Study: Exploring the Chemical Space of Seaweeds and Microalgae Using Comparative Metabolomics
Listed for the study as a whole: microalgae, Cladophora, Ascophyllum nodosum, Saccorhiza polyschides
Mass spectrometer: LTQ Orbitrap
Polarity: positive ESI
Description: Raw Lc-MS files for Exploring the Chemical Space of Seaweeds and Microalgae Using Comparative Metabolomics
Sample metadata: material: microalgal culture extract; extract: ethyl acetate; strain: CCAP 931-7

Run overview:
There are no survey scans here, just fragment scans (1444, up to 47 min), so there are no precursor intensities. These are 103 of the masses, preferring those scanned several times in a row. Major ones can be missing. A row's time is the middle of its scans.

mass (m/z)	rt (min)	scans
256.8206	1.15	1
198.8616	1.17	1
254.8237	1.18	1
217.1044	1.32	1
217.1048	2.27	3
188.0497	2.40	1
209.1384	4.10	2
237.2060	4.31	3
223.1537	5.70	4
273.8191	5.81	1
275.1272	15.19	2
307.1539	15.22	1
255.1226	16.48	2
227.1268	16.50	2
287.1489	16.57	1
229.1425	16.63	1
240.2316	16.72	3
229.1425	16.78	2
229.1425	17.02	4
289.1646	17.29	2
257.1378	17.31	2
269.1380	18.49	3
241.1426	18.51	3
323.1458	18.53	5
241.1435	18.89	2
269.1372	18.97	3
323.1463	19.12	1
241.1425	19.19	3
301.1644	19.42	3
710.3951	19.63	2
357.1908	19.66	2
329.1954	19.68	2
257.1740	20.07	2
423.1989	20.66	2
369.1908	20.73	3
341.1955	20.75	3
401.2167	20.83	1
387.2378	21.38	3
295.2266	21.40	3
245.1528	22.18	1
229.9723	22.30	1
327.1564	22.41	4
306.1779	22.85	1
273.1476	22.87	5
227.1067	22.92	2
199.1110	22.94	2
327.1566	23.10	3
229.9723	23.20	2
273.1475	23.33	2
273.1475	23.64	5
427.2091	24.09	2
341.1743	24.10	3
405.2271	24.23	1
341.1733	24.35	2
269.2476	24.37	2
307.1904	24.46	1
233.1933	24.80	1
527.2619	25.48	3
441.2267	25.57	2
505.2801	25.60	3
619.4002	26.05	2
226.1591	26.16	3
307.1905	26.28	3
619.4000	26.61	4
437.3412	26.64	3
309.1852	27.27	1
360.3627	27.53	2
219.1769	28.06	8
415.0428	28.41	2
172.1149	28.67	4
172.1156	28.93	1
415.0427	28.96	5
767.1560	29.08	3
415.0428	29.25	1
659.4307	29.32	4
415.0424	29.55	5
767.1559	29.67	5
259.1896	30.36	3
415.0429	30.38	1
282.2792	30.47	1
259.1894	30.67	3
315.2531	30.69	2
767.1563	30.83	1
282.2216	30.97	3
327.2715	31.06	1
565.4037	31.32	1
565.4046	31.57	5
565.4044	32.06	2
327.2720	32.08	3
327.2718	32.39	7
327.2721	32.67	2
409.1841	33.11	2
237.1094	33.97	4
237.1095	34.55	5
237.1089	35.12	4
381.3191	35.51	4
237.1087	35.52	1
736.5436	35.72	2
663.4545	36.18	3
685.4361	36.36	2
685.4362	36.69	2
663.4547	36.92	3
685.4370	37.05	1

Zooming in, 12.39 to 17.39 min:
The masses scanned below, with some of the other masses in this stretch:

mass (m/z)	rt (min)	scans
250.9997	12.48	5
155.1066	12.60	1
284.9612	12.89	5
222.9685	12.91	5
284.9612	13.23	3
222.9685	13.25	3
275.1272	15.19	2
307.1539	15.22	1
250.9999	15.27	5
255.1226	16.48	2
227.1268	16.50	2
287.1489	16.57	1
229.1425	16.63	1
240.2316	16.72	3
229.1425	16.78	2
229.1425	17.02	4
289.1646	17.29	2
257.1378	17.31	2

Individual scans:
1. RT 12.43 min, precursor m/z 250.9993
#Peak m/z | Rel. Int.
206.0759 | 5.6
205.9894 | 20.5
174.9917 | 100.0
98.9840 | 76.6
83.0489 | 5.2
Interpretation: Ion formula C6H14Cl2O4P+; adduct and structure open. May be an in-source fragment. Estimated probability 0.96.
Fragment ions:
  83.0489: C5H7O+

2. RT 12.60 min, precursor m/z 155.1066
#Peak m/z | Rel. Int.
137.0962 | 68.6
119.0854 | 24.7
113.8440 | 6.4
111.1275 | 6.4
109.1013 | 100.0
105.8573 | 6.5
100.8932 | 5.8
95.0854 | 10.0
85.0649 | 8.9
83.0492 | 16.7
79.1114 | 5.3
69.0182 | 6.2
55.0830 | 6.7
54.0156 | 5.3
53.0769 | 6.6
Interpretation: Ion formula C9H15O2+; adduct and structure open. Estimated probability 1.00.
Fragment ions:
  137.0962: C9H13O+
  119.0854: C9H11+
  109.1013: C8H13+
  95.0854: C7H11+
  85.0649: C5H9O+
  83.0492: C5H7O+

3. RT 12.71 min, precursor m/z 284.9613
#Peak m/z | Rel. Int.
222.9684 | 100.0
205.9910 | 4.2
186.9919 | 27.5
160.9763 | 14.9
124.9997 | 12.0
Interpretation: [M+H]+ of Tris(2-chloroethyl) phosphate (C6H12Cl3O4P); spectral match. O=P(OCCCl)(OCCCl)OCCCl Isomers are not excluded.

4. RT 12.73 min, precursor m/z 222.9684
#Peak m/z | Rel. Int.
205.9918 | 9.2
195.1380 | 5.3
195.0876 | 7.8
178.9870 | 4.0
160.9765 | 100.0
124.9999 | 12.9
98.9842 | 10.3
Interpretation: Ion formula C4H10Cl2O4P+; adduct and structure open. May be an in-source fragment. Estimated probability 0.95.

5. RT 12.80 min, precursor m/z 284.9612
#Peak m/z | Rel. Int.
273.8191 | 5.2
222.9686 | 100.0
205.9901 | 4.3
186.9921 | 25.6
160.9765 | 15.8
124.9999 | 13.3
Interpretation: Tris(2-chloroethyl) phosphate, C6H12Cl3O4P, [M+H]+, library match (level 2). SMILES P(=O)(OCCCl)(OCCCl)OCCCl No standard was run, so an isomer is possible.

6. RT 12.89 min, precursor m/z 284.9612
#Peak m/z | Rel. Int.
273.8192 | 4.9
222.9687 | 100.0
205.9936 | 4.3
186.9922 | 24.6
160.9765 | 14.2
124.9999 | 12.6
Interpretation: Neutral formula C6H12Cl3O4P ([M+H]+); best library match Tris(2-chloroethyl) phosphate, SMILES O=P(OCCCl)(OCCCl)OCCCl. A positional isomer or stereoisomer could give the same spectrum.

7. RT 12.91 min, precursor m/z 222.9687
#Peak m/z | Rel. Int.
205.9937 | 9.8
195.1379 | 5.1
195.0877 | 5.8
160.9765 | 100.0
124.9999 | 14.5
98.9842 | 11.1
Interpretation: Ion formula C4H10Cl2O4P+; adduct and structure open. May be an in-source fragment. Estimated probability 0.95.

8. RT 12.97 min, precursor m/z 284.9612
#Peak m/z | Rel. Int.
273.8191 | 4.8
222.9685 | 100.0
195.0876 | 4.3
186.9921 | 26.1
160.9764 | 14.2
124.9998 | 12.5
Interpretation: [M+H]+, C6H12Cl3O4P, O=P(OCCCl)(OCCCl)OCCCl, Tris(2-chloroethyl) phosphate [level 2]

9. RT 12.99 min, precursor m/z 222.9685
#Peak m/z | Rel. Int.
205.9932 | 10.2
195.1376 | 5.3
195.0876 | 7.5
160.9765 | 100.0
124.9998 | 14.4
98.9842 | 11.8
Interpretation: Ion formula C4H10Cl2O4P+; adduct and structure open. May be an in-source fragment. Estimated probability 0.95.

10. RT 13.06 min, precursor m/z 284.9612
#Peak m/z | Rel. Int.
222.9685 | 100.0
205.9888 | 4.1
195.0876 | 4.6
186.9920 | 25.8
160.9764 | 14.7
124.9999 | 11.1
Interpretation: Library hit: Tris(2-chloroethyl) phosphate; C6H12Cl3O4P; [M+H]+; C(CCl)OP(=O)(OCCCl)OCCCl.

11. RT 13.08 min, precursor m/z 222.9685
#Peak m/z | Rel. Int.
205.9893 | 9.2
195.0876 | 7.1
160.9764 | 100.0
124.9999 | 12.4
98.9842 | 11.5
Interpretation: Ion formula C4H10Cl2O4P+; adduct and structure open. May be an in-source fragment. Estimated probability 0.95.

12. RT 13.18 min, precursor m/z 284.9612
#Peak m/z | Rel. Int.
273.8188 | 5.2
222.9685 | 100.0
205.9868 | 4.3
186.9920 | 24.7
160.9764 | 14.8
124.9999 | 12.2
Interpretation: Tris(2-chloroethyl) phosphate, C6H12Cl3O4P, [M+H]+, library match (level 2). SMILES O=P(OCCCl)(OCCCl)OCCCl A positional isomer or stereoisomer could give the same spectrum.

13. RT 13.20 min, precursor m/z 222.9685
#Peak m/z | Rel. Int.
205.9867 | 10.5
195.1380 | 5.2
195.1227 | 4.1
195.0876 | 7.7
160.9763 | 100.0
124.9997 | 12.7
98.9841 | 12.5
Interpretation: Ion formula C4H10Cl2O4P+; adduct and structure open. May be an in-source fragment. Estimated probability 0.95.

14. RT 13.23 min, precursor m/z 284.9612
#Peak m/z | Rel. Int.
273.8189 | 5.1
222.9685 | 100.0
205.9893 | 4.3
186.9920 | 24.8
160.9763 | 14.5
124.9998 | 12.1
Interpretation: Tris(2-chloroethyl) phosphate, C6H12Cl3O4P, [M+H]+, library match (level 2). SMILES O=P(OCCCl)(OCCCl)OCCCl

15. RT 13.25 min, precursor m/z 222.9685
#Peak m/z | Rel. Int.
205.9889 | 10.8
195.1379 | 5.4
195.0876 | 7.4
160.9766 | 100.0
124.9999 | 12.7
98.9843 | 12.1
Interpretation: Ion formula C4H10Cl2O4P+; adduct and structure open. May be an in-source fragment. Estimated probability 0.95.

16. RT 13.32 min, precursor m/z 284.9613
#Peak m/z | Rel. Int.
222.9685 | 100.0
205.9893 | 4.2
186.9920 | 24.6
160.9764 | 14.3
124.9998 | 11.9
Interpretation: Putatively Tris(2-chloroethyl) phosphate (C6H12Cl3O4P, [M+H]+): O=P(OCCCl)(OCCCl)OCCCl

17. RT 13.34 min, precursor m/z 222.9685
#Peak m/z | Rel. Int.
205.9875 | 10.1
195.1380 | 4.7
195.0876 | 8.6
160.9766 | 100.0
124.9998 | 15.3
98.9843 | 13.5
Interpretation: Ion formula C4H10Cl2O4P+; adduct and structure open. May be an in-source fragment. Estimated probability 0.95.

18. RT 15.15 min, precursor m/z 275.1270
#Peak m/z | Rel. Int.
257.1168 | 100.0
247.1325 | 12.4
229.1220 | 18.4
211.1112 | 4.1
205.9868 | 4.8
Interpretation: Ion formula C16H19O4+; adduct and structure open. Estimated probability 1.00.
Fragment ions:
  257.1168: C16H17O3+
  247.1325: C15H19O3+
  229.1220: C15H17O2+
  211.1112: C15H15O+

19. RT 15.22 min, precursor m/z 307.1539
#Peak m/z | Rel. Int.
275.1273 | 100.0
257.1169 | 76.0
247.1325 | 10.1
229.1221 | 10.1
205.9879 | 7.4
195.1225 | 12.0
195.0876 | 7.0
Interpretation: Likely formula C17H22O5 ([M+H]+, ion C17H23O5+). Estimated probability 0.92.
Ranked candidates for C17H22O5 [M+H]+:
  CCCc1c(O)ccc2c1OC(C)(CCC(=O)OC)CC2=O 0.16
  none of these 0.84
Fragment ions:
  275.1273: C16H19O4+
  257.1169: C16H17O3+
  247.1325: C15H19O3+
  229.1221: C15H17O2+

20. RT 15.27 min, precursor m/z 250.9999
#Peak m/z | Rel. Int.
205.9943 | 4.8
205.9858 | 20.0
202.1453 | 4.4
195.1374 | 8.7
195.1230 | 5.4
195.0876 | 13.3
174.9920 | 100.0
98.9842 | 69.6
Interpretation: Ion formula probably C6H14Cl2O4P+. Estimated probability 0.66.
Ranked candidates for C6H13Cl2O4P [M+H]+:
  Bis-(1-chloro-2-propyl) phosphate, CC(CCl)OP(=O)(O)OC(C)CCl 0.31
  none of these 0.69

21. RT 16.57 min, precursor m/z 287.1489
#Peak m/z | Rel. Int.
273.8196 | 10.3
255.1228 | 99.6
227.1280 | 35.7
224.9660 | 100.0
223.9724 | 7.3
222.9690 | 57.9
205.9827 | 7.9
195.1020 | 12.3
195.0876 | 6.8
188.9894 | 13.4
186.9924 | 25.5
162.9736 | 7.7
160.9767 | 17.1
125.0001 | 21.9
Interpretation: Ion formula probably C14H23O6+. This spectrum alone may not be enough to confirm it. Much of the strong signal is not assigned to this ion.

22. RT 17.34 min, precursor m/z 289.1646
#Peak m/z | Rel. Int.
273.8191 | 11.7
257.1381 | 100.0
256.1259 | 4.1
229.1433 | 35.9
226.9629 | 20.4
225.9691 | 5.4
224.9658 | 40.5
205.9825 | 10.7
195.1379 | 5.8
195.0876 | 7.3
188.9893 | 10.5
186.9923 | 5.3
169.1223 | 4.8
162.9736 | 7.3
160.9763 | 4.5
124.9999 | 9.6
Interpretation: Likely formula C14H24O6 ([M+H]+, ion C14H25O6+). Estimated probability 0.93.
Fragment ions:
  257.1381: C13H21O5+
  229.1433: C12H21O4+
  195.1379: C12H19O2+
  169.1223: C10H17O2+

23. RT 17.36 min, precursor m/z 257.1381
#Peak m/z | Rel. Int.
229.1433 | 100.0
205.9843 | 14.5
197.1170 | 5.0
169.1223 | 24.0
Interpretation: Losses from the precursor: CO to 229.1433. Low-mass fragments fit 169.1223 C10H17O2+. Ranked ion formulas (unconfirmed): C13H21O5+ 0.32. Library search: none.

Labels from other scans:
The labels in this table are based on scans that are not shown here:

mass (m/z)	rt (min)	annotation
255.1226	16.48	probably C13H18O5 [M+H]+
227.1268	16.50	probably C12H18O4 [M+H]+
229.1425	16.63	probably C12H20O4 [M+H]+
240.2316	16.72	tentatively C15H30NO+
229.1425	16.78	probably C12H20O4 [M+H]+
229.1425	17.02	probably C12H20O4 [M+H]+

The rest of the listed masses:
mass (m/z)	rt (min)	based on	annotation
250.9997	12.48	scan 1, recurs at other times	probably C6H14Cl2O4P+ (perhaps background, or a peak's tail)
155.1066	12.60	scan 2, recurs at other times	C9H15O2+ (perhaps background, or a peak's tail)
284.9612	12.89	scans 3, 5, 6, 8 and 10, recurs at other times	putatively Tris(2-chloroethyl) phosphate, C6H12Cl3O4P [M+H]+, usually a lab contaminant (perhaps background, or a peak's tail)
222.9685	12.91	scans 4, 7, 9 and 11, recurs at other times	probably C4H10Cl2O4P+ (perhaps background, or a peak's tail)
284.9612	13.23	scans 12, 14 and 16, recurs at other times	putatively Tris(2-chloroethyl) phosphate, C6H12Cl3O4P [M+H]+, usually a lab contaminant (perhaps background, or a peak's tail)
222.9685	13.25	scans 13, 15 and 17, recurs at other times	probably C4H10Cl2O4P+ (perhaps background, or a peak's tail)
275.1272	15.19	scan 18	C16H19O4+
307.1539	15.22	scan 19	probably C17H22O5 [M+H]+
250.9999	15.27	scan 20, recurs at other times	tentatively C6H14Cl2O4P+ (perhaps background, or a peak's tail)
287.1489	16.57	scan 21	tentatively C14H23O6+ (the spectrum may be mixed)
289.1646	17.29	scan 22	probably C14H24O6 [M+H]+
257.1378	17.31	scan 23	unassigned